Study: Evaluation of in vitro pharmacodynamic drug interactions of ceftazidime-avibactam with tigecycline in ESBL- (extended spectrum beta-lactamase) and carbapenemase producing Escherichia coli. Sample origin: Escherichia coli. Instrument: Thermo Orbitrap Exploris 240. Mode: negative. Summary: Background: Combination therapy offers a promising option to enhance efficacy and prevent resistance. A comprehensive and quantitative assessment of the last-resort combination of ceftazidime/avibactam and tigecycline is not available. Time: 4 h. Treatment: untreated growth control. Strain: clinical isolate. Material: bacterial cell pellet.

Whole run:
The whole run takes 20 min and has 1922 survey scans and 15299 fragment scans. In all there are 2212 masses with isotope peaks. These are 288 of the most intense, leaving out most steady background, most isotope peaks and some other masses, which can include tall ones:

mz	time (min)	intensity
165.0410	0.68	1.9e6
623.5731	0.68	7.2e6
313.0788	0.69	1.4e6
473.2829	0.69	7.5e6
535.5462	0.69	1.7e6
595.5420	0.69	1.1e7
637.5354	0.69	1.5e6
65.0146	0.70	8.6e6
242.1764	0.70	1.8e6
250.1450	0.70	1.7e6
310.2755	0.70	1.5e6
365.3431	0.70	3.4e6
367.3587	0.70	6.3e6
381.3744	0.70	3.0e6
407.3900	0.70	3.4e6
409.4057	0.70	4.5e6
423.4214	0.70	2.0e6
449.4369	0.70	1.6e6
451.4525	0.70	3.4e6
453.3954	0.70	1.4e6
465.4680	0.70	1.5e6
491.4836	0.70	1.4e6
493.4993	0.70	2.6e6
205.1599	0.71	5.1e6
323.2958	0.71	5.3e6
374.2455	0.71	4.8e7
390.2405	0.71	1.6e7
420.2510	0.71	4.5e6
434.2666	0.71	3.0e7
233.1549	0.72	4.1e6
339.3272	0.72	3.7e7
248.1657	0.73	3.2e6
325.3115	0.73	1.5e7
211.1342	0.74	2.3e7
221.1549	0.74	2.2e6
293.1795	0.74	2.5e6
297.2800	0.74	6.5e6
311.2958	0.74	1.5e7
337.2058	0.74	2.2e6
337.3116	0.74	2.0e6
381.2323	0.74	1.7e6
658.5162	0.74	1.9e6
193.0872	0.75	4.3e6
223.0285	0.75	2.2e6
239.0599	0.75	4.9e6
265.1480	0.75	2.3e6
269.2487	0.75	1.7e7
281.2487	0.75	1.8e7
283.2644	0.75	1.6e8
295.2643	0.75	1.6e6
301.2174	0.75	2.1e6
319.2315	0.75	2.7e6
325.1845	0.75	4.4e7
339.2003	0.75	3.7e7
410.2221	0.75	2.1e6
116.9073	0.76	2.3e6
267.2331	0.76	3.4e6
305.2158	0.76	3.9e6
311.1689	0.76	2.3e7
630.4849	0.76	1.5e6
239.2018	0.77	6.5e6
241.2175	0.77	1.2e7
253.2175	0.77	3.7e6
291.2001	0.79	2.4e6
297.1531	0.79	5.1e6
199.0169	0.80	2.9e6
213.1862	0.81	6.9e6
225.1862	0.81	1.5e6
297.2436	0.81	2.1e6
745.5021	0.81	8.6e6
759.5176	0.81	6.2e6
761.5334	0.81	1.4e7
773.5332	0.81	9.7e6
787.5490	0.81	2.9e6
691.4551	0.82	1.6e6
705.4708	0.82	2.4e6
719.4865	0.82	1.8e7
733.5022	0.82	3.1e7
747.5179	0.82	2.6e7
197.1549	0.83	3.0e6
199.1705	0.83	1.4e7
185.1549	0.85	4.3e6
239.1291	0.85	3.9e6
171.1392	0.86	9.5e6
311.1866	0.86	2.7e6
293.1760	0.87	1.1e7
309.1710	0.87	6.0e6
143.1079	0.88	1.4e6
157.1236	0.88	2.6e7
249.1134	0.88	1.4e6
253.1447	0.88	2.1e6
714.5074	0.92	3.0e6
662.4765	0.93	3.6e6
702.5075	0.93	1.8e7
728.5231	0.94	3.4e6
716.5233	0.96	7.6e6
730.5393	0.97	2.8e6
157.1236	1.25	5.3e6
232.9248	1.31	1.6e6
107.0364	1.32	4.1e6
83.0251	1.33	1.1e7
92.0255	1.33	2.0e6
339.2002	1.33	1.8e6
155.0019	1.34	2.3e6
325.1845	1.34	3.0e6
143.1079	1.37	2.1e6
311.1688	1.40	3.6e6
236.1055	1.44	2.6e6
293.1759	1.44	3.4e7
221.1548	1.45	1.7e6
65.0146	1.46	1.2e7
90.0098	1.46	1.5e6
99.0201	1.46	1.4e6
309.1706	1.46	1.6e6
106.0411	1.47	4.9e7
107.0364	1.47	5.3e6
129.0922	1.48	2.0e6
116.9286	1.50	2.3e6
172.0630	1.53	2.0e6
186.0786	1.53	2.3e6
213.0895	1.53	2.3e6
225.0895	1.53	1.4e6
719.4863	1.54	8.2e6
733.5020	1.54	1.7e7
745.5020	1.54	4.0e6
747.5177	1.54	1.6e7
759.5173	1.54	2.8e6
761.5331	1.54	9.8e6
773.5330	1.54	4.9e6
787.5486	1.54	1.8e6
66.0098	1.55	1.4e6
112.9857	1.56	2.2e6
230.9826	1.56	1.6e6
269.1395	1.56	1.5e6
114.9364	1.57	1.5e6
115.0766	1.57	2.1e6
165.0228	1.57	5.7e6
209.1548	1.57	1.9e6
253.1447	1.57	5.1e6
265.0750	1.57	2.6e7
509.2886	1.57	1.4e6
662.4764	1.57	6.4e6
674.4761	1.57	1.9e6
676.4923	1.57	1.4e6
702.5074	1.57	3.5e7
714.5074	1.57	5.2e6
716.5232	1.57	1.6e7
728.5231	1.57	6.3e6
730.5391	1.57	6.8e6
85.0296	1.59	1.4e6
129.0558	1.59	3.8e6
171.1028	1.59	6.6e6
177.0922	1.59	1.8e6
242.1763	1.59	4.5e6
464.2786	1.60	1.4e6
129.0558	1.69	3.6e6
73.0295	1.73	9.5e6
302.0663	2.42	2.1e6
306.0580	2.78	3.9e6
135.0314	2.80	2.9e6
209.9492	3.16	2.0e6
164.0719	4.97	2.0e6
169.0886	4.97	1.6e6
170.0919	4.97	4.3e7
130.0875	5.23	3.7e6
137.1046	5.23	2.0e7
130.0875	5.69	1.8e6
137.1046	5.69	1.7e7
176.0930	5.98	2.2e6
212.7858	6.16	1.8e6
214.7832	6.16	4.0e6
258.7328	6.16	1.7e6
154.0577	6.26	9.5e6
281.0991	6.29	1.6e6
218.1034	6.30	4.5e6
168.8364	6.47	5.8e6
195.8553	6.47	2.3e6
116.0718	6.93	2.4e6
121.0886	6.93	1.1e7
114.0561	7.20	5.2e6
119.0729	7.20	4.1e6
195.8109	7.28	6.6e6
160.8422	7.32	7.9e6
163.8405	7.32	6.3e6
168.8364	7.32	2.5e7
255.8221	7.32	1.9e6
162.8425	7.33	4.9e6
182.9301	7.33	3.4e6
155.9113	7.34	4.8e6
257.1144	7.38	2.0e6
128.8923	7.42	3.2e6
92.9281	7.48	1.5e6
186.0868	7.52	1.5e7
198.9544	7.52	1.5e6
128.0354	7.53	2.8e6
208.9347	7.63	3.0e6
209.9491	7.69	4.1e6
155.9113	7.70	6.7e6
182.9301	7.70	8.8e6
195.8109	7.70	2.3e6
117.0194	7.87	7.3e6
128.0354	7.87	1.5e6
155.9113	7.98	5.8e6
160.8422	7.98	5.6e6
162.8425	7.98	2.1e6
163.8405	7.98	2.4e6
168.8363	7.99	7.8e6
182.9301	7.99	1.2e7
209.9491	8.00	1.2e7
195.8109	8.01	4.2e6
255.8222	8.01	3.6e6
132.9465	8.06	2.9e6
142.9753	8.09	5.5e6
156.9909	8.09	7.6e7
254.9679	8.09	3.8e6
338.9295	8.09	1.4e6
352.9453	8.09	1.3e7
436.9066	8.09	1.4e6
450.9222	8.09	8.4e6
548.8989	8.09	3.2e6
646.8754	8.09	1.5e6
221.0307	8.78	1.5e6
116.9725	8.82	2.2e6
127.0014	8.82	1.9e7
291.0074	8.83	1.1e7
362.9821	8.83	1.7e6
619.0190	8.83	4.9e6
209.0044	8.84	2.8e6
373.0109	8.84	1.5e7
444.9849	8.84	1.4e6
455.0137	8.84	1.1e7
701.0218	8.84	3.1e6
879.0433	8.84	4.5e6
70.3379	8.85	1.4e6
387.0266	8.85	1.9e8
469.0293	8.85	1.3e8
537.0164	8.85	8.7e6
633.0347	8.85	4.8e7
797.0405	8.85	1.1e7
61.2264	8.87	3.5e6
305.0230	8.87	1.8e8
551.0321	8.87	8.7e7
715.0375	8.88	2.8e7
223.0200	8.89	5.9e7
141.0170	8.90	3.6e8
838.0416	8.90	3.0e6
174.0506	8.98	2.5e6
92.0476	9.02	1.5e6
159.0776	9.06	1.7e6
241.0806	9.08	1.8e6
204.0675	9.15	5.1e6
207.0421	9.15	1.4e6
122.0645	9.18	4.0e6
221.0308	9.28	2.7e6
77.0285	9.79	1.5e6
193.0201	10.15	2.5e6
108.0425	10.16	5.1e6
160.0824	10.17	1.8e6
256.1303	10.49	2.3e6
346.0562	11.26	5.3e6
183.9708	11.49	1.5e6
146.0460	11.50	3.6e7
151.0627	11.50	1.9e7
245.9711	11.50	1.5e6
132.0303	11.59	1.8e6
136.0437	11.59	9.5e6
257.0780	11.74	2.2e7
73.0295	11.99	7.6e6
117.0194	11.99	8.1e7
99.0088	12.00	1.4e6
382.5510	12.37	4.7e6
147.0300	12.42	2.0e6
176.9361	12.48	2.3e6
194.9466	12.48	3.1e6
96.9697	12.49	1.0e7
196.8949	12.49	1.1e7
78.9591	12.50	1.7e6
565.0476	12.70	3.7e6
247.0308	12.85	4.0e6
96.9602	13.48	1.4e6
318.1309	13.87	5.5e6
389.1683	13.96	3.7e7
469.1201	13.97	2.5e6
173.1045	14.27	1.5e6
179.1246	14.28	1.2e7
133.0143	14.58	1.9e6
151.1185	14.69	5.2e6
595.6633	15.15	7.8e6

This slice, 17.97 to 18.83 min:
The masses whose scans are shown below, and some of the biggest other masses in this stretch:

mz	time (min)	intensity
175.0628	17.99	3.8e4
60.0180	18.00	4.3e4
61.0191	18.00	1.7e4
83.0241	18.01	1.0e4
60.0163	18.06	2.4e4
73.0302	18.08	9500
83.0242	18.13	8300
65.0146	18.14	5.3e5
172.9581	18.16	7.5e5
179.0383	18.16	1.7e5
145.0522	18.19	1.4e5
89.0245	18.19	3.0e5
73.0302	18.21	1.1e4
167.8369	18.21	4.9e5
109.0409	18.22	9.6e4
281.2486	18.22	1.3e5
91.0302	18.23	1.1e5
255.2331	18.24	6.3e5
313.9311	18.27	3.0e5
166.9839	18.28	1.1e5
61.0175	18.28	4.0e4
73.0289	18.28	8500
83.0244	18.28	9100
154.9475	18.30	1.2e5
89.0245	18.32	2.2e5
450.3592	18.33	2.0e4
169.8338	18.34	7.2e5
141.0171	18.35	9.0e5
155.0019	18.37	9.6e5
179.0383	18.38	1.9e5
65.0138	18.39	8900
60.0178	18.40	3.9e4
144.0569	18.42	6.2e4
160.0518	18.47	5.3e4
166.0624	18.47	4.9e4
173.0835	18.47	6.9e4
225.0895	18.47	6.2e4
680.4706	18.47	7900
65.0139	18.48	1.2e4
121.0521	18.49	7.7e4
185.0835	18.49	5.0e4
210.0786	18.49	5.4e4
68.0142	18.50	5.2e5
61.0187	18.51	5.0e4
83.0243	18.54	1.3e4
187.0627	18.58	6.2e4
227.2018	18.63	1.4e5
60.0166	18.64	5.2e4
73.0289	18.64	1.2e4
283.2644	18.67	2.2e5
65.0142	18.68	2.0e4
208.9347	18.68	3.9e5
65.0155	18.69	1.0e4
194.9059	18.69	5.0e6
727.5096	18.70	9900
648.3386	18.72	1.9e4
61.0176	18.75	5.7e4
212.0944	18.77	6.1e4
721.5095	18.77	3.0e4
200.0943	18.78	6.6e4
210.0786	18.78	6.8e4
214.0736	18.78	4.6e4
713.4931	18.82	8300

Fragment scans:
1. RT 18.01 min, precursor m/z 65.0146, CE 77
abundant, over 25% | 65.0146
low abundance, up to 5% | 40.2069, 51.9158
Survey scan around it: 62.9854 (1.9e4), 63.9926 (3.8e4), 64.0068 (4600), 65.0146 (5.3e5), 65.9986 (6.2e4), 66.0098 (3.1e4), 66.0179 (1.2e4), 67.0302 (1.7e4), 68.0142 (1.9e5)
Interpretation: Composition C3HN2-; not identified further. This scan alone may not settle the call.

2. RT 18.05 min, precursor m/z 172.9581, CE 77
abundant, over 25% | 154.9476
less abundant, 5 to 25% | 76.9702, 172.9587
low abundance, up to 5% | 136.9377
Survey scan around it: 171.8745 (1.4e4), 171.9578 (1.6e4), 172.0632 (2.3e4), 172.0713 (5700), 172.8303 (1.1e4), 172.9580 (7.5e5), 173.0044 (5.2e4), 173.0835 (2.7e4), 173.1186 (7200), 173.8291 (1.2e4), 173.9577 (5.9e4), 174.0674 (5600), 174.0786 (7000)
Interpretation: Ion formula probably C2H5O5S2-. This scan alone may not settle the call.
Peaks: 76.9702: CHO2S- (CH4O3S lost); 154.9476: C2H3O4S2- (H2O lost); 172.9587: precursor

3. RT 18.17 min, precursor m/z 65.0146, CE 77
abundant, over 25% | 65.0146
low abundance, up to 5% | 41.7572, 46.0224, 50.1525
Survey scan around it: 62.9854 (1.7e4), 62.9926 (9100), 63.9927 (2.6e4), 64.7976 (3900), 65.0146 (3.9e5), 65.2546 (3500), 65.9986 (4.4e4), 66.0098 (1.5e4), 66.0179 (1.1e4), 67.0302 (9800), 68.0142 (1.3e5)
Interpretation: Composition C3HN2-; not identified further. This ion alone may not settle the call.

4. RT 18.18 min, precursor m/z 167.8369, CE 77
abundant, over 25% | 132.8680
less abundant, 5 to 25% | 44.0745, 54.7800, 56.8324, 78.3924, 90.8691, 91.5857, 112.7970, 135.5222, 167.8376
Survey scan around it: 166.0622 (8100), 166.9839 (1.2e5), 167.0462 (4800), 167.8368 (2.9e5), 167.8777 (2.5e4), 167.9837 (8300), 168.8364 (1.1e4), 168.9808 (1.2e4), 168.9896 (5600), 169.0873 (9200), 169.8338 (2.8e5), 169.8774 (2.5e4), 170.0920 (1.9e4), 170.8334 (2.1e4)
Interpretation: Likely inorganic or metal-containing ion. This scan alone may not settle the call.

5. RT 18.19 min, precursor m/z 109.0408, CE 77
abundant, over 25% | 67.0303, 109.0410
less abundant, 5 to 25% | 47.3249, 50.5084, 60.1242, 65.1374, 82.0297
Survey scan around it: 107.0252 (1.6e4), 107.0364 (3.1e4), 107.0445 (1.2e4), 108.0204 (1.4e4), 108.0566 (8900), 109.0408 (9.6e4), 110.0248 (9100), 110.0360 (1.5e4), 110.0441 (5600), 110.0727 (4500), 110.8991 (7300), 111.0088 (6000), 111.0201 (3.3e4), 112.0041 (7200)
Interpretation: C5H5N2O-; most likely C5H6N2O as [M-H]-. No structure assigned.
Possible structures for C5H6N2O [M-H]- (probability): 0.31 N-[(Z)-2-cyanoethenyl]acetamide, CC(=O)NC=CC#N; 0.12 N-(1-cyanoethenyl)acetamide, C=C(C#N)NC(C)=O; 0.04 1-Acetylimidazole, CC(=O)n1ccnc1; 0.53 not listed
Peaks: 67.0303: C3H3N2- (C2H2O lost); 82.0297: C4H4NO- (HCN lost); 109.0410: precursor

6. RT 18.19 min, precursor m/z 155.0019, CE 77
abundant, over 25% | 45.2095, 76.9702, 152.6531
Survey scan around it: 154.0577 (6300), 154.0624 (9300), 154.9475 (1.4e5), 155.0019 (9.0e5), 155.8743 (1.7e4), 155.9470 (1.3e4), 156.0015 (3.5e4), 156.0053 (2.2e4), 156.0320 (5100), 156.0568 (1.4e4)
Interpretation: Composition C3H7O5S-; not identified further. This scan alone may not settle the call.
Possible structures for C3H8O5S [M-H]- (probability): 0.12 methyl 2,2-dihydroxyethanesulfonate, COS(=O)(=O)CC(O)O; 0.88 not listed
Peaks: 76.9702: CHO2S- (C2H6O3 lost)

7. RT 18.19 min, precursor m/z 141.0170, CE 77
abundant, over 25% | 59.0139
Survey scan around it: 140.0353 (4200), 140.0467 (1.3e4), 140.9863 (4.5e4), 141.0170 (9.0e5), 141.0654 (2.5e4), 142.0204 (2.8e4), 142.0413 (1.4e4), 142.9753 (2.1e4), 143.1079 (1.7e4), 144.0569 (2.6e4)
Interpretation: Ion formula probably C4H6NaO4-. This ion alone may not settle the call.
Peaks: 59.0139: C2H3O2- (C2H3NaO2 lost)

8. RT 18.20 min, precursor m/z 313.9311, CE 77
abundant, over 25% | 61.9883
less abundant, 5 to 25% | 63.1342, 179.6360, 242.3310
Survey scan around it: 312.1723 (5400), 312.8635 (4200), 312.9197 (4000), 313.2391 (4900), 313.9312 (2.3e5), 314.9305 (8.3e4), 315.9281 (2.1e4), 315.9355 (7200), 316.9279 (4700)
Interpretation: Likely inorganic or metal-containing ion. This scan alone may not settle the call.

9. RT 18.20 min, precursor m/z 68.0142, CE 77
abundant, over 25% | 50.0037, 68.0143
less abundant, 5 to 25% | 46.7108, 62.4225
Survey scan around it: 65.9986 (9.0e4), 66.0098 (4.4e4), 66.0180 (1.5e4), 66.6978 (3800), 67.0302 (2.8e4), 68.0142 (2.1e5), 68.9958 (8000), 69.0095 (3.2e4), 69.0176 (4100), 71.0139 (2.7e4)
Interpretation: C3H2NO-; most likely C3H3NO as [M-H]-. No structure assigned. This scan alone may not settle the call.
Possible structures for C3H3NO [M-H]- (probability): 0.11 2-aminocycloprop-2-en-1-one, Nc1cc1=O; 0.08 Propiolamide, C#CC(N)=O; 0.06 3-iminoprop-2-enal, N=C=CC=O; 0.03 Isoxazole, c1cnoc1; 0.72 not listed
Peaks: 50.0037: C3N- (H2O lost); 68.0143: precursor

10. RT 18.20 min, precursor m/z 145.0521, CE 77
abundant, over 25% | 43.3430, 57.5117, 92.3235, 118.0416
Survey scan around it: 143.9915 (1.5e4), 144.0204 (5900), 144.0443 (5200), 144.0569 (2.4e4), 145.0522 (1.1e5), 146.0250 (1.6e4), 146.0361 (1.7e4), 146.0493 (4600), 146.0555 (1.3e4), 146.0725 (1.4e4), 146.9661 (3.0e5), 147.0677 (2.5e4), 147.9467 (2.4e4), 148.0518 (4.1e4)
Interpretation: Composition C7H5N4-; not identified further. This scan alone may not settle the call. Some main peaks are unassigned, so the spectrum may be mixed.

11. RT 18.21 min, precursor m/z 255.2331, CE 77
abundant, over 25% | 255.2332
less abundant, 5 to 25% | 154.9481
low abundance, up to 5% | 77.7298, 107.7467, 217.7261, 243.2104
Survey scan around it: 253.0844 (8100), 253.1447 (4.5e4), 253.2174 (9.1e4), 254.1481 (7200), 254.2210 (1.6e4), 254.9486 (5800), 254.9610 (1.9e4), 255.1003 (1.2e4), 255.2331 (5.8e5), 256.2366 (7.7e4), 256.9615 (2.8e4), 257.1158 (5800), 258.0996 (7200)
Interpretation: Composition C16H31O2-; not identified further. This scan alone may not settle the call.

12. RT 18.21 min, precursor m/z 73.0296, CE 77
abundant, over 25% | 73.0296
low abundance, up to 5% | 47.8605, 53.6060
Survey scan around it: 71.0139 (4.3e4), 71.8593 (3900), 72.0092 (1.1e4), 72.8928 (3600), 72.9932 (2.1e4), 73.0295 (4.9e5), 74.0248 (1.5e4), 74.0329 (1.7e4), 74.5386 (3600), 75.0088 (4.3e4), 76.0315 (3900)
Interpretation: Composition C3H5O2-; not identified further. This scan alone may not settle the call.

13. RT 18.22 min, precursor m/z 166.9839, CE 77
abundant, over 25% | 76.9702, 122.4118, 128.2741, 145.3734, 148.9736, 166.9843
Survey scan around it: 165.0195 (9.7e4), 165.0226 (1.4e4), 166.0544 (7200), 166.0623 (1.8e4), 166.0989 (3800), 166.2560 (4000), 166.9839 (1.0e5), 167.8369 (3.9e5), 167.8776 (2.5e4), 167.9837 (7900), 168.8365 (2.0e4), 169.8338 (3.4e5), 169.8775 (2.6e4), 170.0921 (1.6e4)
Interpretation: Likely inorganic or metal-containing ion.

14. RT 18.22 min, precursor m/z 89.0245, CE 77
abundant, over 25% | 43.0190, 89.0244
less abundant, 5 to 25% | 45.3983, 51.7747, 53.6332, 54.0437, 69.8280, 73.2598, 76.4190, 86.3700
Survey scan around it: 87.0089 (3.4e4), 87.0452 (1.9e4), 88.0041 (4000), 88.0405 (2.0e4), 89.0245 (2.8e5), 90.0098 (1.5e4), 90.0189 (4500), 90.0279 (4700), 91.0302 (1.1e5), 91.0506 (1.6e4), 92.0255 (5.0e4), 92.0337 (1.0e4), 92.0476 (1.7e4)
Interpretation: Composition C3H5O3-; not identified further. This scan alone may not settle the call.

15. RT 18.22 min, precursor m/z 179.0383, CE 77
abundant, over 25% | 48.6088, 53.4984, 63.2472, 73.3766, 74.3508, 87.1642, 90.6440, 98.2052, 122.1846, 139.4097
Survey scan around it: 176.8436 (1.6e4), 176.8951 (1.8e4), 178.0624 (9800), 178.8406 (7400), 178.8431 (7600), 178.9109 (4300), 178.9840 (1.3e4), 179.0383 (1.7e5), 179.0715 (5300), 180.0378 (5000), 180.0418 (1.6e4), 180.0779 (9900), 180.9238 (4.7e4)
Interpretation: Ion formula probably C6H11O4S-. This scan alone may not settle the call. Some main peaks are unassigned, so the spectrum may be mixed.

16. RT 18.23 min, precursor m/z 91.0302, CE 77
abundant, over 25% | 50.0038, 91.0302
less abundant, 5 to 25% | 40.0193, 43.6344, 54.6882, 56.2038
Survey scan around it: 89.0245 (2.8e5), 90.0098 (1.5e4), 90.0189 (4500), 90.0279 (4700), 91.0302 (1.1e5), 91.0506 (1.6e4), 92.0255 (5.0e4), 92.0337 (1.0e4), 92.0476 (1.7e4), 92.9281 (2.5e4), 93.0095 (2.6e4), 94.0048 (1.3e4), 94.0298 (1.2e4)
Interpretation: Composition C5H3N2-; not identified further. This scan alone may not settle the call.

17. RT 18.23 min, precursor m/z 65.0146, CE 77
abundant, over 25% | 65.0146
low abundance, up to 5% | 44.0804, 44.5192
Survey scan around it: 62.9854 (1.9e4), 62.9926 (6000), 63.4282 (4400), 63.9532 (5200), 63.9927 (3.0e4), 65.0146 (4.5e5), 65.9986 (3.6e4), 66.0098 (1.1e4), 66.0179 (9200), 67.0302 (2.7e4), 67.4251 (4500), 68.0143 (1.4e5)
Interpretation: Composition C3HN2-; not identified further. This scan alone may not settle the call.

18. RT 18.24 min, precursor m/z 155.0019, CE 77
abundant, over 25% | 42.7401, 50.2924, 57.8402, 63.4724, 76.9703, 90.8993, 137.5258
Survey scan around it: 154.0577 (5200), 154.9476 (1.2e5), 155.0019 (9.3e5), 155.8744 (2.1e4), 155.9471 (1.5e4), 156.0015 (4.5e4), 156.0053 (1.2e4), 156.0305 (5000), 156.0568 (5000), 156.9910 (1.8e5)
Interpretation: Composition C3H7O5S-; not identified further. This scan alone may not settle the call.

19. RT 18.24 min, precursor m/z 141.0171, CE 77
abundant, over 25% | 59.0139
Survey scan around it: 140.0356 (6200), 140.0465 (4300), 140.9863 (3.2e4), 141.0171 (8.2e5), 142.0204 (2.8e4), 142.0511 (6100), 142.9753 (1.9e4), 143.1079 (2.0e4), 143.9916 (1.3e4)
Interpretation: Ion formula probably C4H6NaO4-. This ion alone may not settle the call.
Peaks: 59.0139: C2H3O2- (C2H3NaO2 lost)

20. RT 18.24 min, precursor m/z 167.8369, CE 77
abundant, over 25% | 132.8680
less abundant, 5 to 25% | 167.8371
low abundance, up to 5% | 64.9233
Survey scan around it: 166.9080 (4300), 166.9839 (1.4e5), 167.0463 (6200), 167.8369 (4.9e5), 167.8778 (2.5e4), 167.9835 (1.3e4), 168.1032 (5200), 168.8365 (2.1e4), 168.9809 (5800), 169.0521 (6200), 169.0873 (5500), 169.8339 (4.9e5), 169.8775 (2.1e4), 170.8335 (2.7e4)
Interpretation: Likely inorganic or metal-containing ion. This scan alone may not settle the call.

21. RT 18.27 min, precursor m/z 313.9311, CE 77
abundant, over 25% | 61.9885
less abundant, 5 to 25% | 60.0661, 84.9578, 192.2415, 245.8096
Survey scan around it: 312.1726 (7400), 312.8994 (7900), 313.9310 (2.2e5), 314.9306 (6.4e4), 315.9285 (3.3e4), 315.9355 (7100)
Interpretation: Likely inorganic or metal-containing ion. This scan alone may not settle the call.

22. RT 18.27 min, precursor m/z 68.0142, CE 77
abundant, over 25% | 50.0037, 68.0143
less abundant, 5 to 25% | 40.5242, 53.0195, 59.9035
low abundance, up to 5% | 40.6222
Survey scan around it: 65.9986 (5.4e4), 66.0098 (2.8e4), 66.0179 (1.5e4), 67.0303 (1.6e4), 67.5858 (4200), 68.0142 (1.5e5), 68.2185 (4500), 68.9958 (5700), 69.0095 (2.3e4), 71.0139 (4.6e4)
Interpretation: C3H2NO-; most likely C3H3NO as [M-H]-. No structure assigned.
Possible structures for C3H3NO [M-H]- (probability): 0.14 2-aminocycloprop-2-en-1-one, Nc1cc1=O; 0.06 Propiolamide, C#CC(N)=O; 0.03 2-hydroxyprop-2-enenitrile, C=C(O)C#N; 0.77 not listed
Peaks: 50.0037: C3N- (H2O lost); 68.0143: precursor

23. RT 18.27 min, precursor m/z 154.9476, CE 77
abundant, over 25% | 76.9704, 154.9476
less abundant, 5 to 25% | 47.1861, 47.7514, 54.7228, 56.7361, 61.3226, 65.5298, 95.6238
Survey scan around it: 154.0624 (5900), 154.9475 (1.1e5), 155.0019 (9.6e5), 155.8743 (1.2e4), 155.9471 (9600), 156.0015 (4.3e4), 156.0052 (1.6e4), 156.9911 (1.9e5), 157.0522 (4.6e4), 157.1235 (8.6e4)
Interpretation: Ion formula probably C2H3O4S2-. This scan alone may not settle the call. The spectrum may be mixed.

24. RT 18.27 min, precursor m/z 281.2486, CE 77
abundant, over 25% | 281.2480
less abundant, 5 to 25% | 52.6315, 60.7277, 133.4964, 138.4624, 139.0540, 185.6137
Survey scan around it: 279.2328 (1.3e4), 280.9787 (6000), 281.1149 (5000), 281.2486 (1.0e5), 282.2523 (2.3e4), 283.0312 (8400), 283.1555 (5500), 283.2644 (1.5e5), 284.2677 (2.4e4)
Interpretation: Composition C18H33O2-; not identified further. This scan alone may not settle the call.

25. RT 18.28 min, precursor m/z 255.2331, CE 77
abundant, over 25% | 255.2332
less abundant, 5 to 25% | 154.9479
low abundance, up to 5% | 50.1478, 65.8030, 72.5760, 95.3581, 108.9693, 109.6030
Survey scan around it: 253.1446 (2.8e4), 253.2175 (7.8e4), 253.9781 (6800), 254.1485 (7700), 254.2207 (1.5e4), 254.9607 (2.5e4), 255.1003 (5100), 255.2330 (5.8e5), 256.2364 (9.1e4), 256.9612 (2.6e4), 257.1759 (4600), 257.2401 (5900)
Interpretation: Composition C16H31O2-; not identified further. This scan alone may not settle the call.

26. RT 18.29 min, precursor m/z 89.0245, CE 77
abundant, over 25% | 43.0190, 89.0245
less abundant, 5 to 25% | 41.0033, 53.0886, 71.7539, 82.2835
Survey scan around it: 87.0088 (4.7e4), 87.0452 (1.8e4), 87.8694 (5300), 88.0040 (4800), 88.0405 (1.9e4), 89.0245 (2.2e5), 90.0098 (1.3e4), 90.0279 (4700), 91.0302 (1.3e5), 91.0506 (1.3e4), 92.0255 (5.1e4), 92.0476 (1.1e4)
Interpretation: Composition C3H5O3-; not identified further.
Peaks: 41.0033: C2HO- (CH4O2 lost); 43.0190: C2H3O- (CH2O2 lost); 89.0245: precursor

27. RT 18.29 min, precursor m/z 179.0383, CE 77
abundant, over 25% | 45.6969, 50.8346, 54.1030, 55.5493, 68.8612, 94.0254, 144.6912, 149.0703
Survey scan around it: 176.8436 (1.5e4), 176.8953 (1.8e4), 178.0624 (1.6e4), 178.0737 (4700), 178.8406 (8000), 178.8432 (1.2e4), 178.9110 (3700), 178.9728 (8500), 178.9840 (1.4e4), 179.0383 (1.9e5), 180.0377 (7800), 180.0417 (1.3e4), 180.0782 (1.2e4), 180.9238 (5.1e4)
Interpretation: Ion formula probably C6H11O4S-. This scan alone may not settle the call. Some main peaks are unassigned, so the spectrum may be mixed.

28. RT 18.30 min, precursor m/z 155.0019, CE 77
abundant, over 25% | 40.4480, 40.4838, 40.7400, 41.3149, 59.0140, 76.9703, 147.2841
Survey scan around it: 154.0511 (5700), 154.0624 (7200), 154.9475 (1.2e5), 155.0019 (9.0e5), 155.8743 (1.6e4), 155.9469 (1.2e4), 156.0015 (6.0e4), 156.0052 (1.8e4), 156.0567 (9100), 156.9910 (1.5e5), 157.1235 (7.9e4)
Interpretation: Ion formula probably C3H7O5S-.

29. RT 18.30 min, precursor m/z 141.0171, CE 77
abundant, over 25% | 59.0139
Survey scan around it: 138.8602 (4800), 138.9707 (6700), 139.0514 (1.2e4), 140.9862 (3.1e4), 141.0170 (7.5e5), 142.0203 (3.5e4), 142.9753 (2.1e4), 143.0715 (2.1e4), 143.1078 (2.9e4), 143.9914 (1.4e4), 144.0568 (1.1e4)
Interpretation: Ion formula probably C4H6NaO4-. This ion alone may not settle the call.
Peaks: 59.0139: C2H3O2- (C2H3NaO2 lost)

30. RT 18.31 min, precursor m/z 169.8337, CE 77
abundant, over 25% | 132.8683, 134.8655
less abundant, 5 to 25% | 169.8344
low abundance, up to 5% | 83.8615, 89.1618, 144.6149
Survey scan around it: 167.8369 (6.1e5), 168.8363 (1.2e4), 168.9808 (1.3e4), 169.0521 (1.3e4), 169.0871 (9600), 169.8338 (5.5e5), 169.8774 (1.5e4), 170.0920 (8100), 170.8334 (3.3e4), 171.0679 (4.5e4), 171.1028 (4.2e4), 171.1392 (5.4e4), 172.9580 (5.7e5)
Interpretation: Likely inorganic or metal-containing ion. This scan alone may not settle the call.

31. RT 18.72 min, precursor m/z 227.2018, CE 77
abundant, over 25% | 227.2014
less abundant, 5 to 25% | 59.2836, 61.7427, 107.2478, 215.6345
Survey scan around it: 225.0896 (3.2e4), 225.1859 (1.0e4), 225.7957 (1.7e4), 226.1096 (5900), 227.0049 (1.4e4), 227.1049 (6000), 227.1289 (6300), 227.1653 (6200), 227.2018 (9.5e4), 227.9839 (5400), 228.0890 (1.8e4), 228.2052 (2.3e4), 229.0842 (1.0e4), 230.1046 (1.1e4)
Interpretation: Composition C14H27O2-; not identified further. This scan alone may not settle the call.

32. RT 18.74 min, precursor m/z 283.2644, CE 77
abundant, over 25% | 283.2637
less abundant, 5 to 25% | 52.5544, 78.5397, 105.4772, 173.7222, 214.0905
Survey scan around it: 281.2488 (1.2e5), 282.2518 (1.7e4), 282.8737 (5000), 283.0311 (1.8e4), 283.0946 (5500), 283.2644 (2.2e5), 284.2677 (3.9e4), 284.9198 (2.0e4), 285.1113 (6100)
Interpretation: Ion formula probably C18H35O2-. This scan alone may not settle the call.

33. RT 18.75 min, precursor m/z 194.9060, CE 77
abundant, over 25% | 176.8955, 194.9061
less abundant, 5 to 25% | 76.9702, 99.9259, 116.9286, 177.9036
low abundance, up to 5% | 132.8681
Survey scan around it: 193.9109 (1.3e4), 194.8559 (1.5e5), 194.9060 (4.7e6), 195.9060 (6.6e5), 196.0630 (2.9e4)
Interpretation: Likely inorganic or metal-containing ion.

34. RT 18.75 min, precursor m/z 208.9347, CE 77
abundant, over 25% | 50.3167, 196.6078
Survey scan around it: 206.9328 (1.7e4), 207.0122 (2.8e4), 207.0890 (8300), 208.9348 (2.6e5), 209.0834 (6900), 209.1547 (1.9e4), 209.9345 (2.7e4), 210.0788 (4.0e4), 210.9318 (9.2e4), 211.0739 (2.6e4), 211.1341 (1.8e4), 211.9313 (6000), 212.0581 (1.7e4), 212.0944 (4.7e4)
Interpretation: Ion formula probably C2H6ClO5S2-. This ion alone may not settle the call. Some main peaks are unassigned, so the spectrum may be mixed.

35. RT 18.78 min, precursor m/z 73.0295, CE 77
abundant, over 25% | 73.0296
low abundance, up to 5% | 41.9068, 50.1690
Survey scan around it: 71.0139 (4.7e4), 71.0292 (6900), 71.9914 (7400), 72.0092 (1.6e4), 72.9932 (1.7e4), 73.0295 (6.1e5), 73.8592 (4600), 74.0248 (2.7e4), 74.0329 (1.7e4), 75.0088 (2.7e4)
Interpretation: Composition C3H5O2-; not identified further. This scan alone may not settle the call.

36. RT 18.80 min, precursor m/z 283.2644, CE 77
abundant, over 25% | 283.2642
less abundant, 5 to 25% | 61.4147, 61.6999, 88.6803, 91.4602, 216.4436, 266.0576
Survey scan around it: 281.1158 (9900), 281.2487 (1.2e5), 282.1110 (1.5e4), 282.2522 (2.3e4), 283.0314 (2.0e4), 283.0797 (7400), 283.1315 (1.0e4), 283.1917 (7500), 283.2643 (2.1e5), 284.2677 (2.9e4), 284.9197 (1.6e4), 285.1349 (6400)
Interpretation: Composition C18H35O2-; not identified further. This scan alone may not settle the call.

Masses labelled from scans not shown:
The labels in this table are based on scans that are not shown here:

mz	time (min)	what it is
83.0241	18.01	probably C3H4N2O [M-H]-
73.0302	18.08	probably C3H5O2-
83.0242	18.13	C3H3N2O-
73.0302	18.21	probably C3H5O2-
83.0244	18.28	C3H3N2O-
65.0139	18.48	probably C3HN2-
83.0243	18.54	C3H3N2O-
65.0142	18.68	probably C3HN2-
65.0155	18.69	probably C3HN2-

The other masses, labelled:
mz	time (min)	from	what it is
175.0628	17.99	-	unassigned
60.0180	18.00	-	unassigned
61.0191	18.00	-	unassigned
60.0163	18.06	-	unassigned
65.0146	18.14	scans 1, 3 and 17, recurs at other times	probably C3HN2- (perhaps background, or a peak's tail)
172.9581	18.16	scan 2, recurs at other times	tentatively C2H5O5S2- (perhaps background, or a peak's tail)
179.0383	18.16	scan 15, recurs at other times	tentatively C6H11O4S- (the spectrum may be mixed) (perhaps background, or a peak's tail)
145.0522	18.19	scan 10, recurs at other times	probably C7H5N4- (the spectrum may be mixed) (perhaps background, or a peak's tail)
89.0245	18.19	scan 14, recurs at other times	probably C3H5O3- (perhaps background, or a peak's tail)
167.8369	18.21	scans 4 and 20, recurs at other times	probably an inorganic or metal-containing ion (perhaps background, or a peak's tail)
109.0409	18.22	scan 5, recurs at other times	probably C5H6N2O [M-H]- (perhaps background, or a peak's tail)
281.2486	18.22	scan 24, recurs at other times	probably C18H33O2- (perhaps background, or a peak's tail)
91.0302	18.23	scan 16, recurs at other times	probably C5H3N2- (perhaps background, or a peak's tail)
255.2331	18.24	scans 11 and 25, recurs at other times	probably C16H31O2- (perhaps background, or a peak's tail)
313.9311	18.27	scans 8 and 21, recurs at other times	probably an inorganic or metal-containing ion (perhaps background, or a peak's tail)
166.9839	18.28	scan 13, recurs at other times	probably an inorganic or metal-containing ion (perhaps background, or a peak's tail)
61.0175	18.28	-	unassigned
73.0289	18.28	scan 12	probably C3H5O2-
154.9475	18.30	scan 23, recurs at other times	tentatively C2H3O4S2- (the spectrum may be mixed) (perhaps background, or a peak's tail)
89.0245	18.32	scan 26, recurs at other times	C3H5O3- (perhaps background, or a peak's tail)
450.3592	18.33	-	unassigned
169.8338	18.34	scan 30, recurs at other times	probably an inorganic or metal-containing ion (perhaps background, or a peak's tail)
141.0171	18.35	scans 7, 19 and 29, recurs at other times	tentatively C4H6NaO4- (perhaps background, or a peak's tail)
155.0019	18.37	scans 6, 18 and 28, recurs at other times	probably C3H7O5S- (perhaps background, or a peak's tail)
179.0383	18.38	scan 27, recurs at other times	tentatively C6H11O4S- (the spectrum may be mixed) (perhaps background, or a peak's tail)
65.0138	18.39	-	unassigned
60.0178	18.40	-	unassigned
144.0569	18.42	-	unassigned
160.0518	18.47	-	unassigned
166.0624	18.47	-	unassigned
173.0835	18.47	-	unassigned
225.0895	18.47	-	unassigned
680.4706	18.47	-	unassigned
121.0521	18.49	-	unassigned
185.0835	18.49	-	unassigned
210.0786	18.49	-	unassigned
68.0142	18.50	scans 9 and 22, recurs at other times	probably C3H3NO [M-H]- (perhaps background, or a peak's tail)
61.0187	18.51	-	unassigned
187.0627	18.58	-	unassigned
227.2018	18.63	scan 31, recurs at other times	probably C14H27O2- (perhaps background, or a peak's tail)
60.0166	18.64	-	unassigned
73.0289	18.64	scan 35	probably C3H5O2-
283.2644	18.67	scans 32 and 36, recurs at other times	tentatively C18H35O2- (perhaps background, or a peak's tail)
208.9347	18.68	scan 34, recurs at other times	tentatively C2H6ClO5S2- (the spectrum may be mixed) (perhaps background, or a peak's tail)
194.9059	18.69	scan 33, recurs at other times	probably an inorganic or metal-containing ion (perhaps background, or a peak's tail)
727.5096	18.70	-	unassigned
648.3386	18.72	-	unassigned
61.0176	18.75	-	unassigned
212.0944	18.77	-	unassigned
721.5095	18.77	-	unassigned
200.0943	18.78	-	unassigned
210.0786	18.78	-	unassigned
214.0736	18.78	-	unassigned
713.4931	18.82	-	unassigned